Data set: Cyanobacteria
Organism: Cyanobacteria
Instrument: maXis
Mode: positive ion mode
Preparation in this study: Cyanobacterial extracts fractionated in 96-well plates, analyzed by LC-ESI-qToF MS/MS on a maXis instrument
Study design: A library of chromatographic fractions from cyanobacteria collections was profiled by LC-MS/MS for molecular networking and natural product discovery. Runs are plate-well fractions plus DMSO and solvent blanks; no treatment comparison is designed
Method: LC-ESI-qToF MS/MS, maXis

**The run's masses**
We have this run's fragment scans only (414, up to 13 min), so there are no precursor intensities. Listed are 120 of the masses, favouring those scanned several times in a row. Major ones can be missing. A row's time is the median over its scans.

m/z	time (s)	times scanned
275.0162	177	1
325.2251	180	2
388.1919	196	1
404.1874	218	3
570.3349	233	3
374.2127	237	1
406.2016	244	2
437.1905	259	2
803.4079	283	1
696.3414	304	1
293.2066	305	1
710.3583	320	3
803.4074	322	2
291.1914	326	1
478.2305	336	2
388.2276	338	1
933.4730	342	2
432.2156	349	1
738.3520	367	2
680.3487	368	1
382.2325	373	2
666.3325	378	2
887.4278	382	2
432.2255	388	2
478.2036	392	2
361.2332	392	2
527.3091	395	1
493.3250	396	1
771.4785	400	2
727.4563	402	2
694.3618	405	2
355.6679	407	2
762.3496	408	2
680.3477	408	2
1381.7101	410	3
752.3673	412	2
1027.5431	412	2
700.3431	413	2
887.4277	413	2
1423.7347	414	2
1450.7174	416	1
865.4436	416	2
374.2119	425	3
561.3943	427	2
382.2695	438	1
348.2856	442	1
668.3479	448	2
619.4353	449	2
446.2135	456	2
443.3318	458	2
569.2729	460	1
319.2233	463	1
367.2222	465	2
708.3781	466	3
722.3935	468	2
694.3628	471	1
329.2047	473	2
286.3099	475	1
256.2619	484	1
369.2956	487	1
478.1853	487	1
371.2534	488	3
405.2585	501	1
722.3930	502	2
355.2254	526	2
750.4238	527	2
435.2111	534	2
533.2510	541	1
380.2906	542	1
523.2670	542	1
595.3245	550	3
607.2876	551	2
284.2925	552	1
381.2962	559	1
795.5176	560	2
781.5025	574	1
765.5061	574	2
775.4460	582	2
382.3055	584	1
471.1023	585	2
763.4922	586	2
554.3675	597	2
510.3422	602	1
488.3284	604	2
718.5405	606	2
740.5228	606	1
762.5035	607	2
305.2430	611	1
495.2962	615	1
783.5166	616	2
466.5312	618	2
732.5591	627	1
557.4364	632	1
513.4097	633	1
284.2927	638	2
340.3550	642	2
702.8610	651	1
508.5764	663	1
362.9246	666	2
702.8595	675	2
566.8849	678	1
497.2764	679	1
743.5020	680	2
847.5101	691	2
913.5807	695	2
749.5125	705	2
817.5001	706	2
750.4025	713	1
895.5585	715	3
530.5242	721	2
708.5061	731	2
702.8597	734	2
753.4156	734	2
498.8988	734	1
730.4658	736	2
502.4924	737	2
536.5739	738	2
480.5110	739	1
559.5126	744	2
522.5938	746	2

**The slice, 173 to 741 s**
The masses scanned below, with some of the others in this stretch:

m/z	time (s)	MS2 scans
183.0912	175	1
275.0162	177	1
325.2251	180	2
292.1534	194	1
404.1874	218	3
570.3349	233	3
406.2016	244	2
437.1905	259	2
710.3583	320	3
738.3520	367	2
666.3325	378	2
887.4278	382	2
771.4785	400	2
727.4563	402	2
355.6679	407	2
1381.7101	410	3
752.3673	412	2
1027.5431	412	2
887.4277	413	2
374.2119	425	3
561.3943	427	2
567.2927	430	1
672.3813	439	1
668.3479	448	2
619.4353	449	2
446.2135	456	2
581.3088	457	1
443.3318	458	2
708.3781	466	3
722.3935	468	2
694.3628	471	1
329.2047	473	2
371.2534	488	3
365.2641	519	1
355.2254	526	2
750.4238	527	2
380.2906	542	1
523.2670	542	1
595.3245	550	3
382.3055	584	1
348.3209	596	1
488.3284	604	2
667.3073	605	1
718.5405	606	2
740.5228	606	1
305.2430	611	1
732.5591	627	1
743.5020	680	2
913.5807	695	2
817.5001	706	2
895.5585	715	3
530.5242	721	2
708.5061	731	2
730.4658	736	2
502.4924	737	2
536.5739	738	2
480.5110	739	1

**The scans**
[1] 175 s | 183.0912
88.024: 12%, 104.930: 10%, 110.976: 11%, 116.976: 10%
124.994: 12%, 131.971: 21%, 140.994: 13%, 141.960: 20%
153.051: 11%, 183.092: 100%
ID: Ion formula probably C12H11N2+. This scan alone may not settle the call. Some main peaks are unassigned, so the spectrum may be mixed.

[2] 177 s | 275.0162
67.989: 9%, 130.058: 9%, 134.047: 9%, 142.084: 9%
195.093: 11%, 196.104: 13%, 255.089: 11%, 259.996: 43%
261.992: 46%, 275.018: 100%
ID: Ion formula probably C13H12BrN2+. This scan alone may not settle the call.

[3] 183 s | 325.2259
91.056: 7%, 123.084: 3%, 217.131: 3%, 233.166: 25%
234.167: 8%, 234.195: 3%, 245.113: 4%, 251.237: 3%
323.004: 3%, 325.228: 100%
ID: [M]+ of C21H29N2O; best candidate, uncertain: Denatonium, CC[N+](CC)(CC(=O)Nc1c(C)cccc1C)Cc1ccccc1. Confidence 0.61.
Peak formulas, by exact mass: 91.056 = C7H7+; 217.131 = C13H17N2O+; 233.166 = C14H21N2O+ loss of C7H8; 325.228 = C21H29N2O+ (precursor)
Chance of each structure: Denatonium, CC[N+](CC)(CC(=O)Nc1c(C)cccc1C)Cc1ccccc1 as [M]+ (0.61); 2-[1-benzyl-4-(2-phenylethyl)piperazin-2-yl]ethanol, OCCC1CN(CCc2ccccc2)CCN1Cc1ccccc1 as [M+H]+ (0.03); not listed (0.36)

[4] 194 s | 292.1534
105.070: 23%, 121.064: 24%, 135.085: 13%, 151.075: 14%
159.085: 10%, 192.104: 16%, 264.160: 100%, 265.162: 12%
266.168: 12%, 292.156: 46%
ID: Ion formula probably C16H22NO4+. Confidence 0.60.
Peak formulas, by exact mass: 105.070 = C8H9+; 121.064 = C8H9O+; 151.075 = C9H11O2+; 264.160 = C15H22NO3+ loss of CO; 292.156 = C16H22NO4+ (precursor)

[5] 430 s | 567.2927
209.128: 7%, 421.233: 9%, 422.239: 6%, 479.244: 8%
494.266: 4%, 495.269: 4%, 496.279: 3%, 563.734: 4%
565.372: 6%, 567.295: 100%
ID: Ion formula probably C34H39N4O4+. This scan alone may not settle the call. Confidence 0.66.
Peak formulas, by exact mass: 209.128 = C11H17N2O2+; 422.239 = C25H32N3O3+; 479.244 = C30H31N4O2+ loss of C4H8O2; 494.266 = C33H36NO3+ loss of CH3N3O; 496.279 = C33H38NO3+ loss of CHN3O; 567.295 = C34H39N4O4+ (precursor)

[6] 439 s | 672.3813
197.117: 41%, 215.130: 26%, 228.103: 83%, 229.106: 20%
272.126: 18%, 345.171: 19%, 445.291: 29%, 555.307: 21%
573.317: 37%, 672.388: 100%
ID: Likely palmyramide A, CCCC1OC(=O)C(C(C)C)N=C(O)C(C(C)C)N(C)C(=O)C2CCCN2C(=O)C(Cc2ccccc2)OC(=O)C(C)OC(=O)C1(C)C or a close isomer (C36H53N3O9, [M+H]+). Confidence 0.88. Likely class: Peptidomimetics.
Peak formulas, by exact mass: 197.117 = C11H17O3+; 215.130 = C11H19O4+; 228.103 = C14H14NO2+; 345.171 = C20H25O5+; 555.307 = C31H43N2O7+; 573.317 = C31H45N2O8+ loss of C5H9NO; 672.388 = C36H54N3O9+ (precursor)
Chance of each structure for C36H53N3O9 [M+H]+: palmyramide A, CCCC1OC(=O)C(C(C)C)N=C(O)C(C(C)C)N(C)C(=O)C2CCCN2C(=O)C(Cc2ccccc2)OC(=O)C(C)OC(=O)C1(C)C (0.30); not listed (0.70)

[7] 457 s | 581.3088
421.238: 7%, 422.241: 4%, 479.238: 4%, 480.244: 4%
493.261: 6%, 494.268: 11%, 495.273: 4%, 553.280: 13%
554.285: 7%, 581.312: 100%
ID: Likely formula C35H40N4O4 ([M+H]+, ion C35H41N4O4+). Confidence 0.75.
Peak formulas, by exact mass: 422.241 = C25H32N3O3+; 479.238 = C31H31N2O3+; 480.244 = C34H30N3+; 493.261 = C31H33N4O2+ loss of C4H8O2; 494.268 = C33H36NO3+ loss of C2H5N3O; 553.280 = C33H37N4O4+ loss of C2H4; 581.312 = C35H41N4O4+ (precursor)

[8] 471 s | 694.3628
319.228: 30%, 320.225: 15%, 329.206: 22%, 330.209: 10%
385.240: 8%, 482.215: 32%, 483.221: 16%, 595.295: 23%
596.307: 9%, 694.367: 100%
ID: [M+Na]+ of C36H53N3O9; a weak lead is palmyramide A, CCCC1OC(=O)C(C(C)C)N=C(O)C(C(C)C)N(C)C(=O)C2CCCN2C(=O)C(Cc2ccccc2)OC(=O)C(C)OC(=O)C1(C)C or something close to it. This scan alone may not settle the call. Confidence 0.64.
Chance of each structure for C36H53N3O9 [M+Na]+: palmyramide A, CCCC1OC(=O)C(C(C)C)N=C(O)C(C(C)C)N(C)C(=O)C2CCCN2C(=O)C(Cc2ccccc2)OC(=O)C(C)OC(=O)C1(C)C (0.27); not listed (0.73)

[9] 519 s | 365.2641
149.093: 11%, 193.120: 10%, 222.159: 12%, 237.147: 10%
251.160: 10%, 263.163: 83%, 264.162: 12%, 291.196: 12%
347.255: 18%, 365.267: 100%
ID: Ion formula probably C20H38NaO4+. Confidence 0.67.
Peak formulas, by exact mass: 149.093 = C8H14NaO+; 237.147 = C12H22NaO3+; 251.160 = C13H24NaO3+; 263.163 = C14H24NaO3+; 291.196 = C16H28NaO3+ loss of C4H10O; 347.255 = C20H36NaO3+ loss of H2O; 365.267 = C20H38NaO4+ (precursor)

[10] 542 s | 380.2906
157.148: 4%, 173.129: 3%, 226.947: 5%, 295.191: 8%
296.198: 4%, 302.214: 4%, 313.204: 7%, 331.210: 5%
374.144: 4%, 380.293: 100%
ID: Ion formula probably C24H39NNaO+. This ion alone may not settle the call.

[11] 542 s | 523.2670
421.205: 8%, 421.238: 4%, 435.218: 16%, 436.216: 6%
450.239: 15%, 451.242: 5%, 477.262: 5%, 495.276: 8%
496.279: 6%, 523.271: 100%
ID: Likely formula C32H34N4O3 ([M+H]+, ion C32H35N4O3+). Confidence 0.83. Likely class: Tetrapyrroles and derivatives.
Peak formulas, by exact mass: 421.205 = C27H25N4O+; 421.238 = C28H29N4+; 435.218 = C28H27N4O+ loss of C4H8O2; 450.239 = C31H32NO2+ loss of CH3N3O; 477.262 = C31H33N4O+ loss of CH2O2; 495.276 = C31H35N4O2+ loss of CO; 523.271 = C32H35N4O3+ (precursor)

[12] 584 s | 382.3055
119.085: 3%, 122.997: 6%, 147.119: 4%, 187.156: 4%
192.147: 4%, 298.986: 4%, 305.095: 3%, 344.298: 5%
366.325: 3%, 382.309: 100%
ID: Ion formula probably C24H41NNaO+. This ion alone may not settle the call.

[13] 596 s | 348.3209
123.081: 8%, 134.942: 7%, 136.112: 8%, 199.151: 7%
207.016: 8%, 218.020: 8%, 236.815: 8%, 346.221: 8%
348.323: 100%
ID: Ion formula probably C21H43NNaO+. This ion alone may not settle the call.

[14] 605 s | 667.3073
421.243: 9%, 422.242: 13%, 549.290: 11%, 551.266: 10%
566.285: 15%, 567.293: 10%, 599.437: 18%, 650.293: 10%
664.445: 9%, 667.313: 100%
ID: Likely formula C38H42N4O7 ([M+H]+, ion C38H43N4O7+). This scan alone may not settle the call. Confidence 0.73.
Peak formulas, by exact mass: 422.242 = C25H32N3O3+; 551.266 = C33H35N4O4+; 567.293 = C34H39N4O4+; 650.293 = C38H40N3O7+ loss of NH3; 667.313 = C38H43N4O7+ (precursor)
Chance of each structure for C38H42N4O7 [M+H]+: C=Cc1c(C)c2cc3nc(c4c5nc(cc6[nH]c(cc1[nH]2)c(C)c6CC)C(C)=C5C(=O)OC4(O)C(=O)OCC)C(CCC(=O)OCC)C3C (0.32); COC(=O)CCC1=C(C)C2=NC1=CC1=NC(=Cc3[nH]c(c(=C(C)O)c3C)=CC3=NC(=C2)C(CCC(=O)OC)=C3C)C(C)=C1CCC(=O)OC (0.04); CCOC(=O)CC(O)=c1c(C)c2[nH]c1=CC1=NC(=CC3=NC(=CC4=NC(=C2)C(C)=C4CCC(=O)OC)C(CCC(=O)OC)=C3C)C(C)=C1C (0.03); not listed (0.61)

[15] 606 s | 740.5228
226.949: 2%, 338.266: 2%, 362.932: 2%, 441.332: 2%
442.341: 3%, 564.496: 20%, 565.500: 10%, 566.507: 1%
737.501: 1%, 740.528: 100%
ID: [M+Na]+ of C39H75NO10; a weak lead is CCCCCCCCCCCCCCCC(O)C(COC1OC(C(=O)O)C(O)C(O)C1O)NC(=O)C(O)CCCCCCCCCCCCC or something close to it. This ion alone may not settle the call. Confidence 0.51.
Peak formulas, by exact mass: 564.496 = C33H67NNaO4+; 566.507 = C33H69NNaO4+; 740.528 = C39H75NNaO10+ (precursor)

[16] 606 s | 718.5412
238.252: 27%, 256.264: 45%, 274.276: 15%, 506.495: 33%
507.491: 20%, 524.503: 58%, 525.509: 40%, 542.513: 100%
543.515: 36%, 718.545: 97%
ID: Appears at about the same time as scan 15, and the two masses fit one molecule, C39H75NO10, as [M+Na]+ there and [M+H]+ here. [M+H]+ of C39H75NO10; a weak lead is CCCCCCCCCCCCCCCC(O)C(COC1OC(C(=O)O)C(O)C(O)C1O)NC(=O)C(O)CCCCCCCCCCCCC or something close to it. Confidence 0.52.
Peak formulas, by exact mass: 238.252 = C16H32N+; 256.264 = C16H34NO+; 274.276 = C16H36NO2+; 506.495 = C33H64NO2+; 507.491 = C37H63+; 524.503 = C33H66NO3+; 542.513 = C33H68NO4+; 718.545 = C39H76NO10+ (precursor)
Chance of each structure for C39H75NO10 [M+H]+: CCCCCCCCCCCCCCCC(O)C(COC1OC(C(=O)O)C(O)C(O)C1O)NC(=O)C(O)CCCCCCCCCCCCC (0.36); CCCCCCCCCCCCCCCC(O)C(=O)NC(COC1OC(C(=O)O)C(O)C(O)C1O)C(O)CCCCCCCCCCCCC (in silico) (0.05); not listed (0.59)

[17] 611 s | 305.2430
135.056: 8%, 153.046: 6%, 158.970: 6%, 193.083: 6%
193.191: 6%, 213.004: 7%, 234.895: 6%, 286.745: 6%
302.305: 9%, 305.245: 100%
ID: Ion formula probably C18H34NaO2+. This ion alone may not settle the call.

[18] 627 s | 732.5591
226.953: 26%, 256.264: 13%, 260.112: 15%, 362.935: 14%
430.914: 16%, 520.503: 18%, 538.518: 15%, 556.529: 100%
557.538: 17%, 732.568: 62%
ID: Likely formula C40H77NO10 ([M+H]+, ion C40H78NO10+). Confidence 0.81. Likely class: Sphingolipids. This scan alone may not settle the call.
Peak formulas, by exact mass: 256.264 = C16H34NO+; 260.112 = C11H18NO6+; 520.503 = C34H66NO2+; 538.518 = C34H68NO3+; 556.529 = C34H70NO4+; 732.568 = C40H78NO10+ (precursor)
Chance of each structure for C40H77NO10 [M+H]+: CCCCCCCCCCCCCCCC(O)C(COC1OC(C(=O)O)C(O)C(O)C1O)NC(=O)C(O)CCCCCCCCCCCCCC (in silico) (0.18); not listed (0.82)

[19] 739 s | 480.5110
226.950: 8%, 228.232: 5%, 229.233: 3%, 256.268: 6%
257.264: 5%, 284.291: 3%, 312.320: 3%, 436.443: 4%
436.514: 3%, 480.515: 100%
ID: Ion formula probably C32H66NO+. This scan alone may not settle the call.

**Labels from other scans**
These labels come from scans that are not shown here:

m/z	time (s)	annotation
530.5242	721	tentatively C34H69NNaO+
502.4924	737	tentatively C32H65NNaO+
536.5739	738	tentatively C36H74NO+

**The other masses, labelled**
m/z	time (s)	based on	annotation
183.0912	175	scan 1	tentatively C12H11N2+ (the spectrum may be mixed)
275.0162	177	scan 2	tentatively C13H12BrN2+
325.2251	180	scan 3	tentatively Denatonium, C21H29N2O [M]+, usually a lab contaminant
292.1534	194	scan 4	tentatively C16H22NO4+
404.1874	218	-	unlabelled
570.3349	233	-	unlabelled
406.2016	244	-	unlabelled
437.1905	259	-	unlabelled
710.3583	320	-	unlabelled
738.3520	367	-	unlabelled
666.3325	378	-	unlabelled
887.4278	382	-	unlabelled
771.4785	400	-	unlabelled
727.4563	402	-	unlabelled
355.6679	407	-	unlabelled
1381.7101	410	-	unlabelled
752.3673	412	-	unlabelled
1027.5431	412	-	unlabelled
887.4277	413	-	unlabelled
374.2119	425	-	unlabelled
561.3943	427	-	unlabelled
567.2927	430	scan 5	tentatively C34H39N4O4+
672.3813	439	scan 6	likely palmyramide A or an isomer, C36H53N3O9 [M+H]+
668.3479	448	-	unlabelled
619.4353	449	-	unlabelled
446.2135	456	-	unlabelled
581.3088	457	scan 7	probably C35H40N4O4 [M+H]+
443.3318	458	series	likely an ethoxylated polymer, in a series with steps of C2H4O
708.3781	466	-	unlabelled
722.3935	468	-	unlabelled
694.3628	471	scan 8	tentatively palmyramide A or an isomer, C36H53N3O9 [M+Na]+
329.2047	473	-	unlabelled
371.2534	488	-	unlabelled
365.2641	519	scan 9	tentatively C20H38NaO4+
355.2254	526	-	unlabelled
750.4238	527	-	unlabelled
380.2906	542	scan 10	tentatively C24H39NNaO+
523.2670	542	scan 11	probably C32H34N4O3 [M+H]+
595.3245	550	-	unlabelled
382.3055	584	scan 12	tentatively C24H41NNaO+
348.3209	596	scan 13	tentatively C21H43NNaO+
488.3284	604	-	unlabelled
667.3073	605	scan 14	probably C38H42N4O7 [M+H]+
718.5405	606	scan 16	tentatively CCCCCCCCCCCCCCCC(O)C(COC1OC(C(=O)O)C(O)C(O)C1O)NC(=O)C(O)CCCCCCCCCCCCC or an isomer, C39H75NO10 [M+H]+
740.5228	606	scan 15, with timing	probably [M+Na]+ of the molecule that gives 718.5405 (C39H75NO10)
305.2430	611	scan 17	tentatively C18H34NaO2+
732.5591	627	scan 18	probably C40H77NO10 [M+H]+
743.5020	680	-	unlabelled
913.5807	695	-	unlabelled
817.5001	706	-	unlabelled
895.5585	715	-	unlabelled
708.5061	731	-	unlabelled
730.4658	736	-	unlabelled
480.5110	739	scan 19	tentatively C32H66NO+

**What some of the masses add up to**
- At 606 s, 2 masses probably come from one molecule, tentatively CCCCCCCCCCCCCCCC(O)C(COC1OC(C(=O)O)C(O)C(O)C1O)NC(=O)C(O)CCCCCCCCCCCCC or an isomer (C39H75NO10): 718.5405 [M+H]+ and 740.5228 [M+Na]+.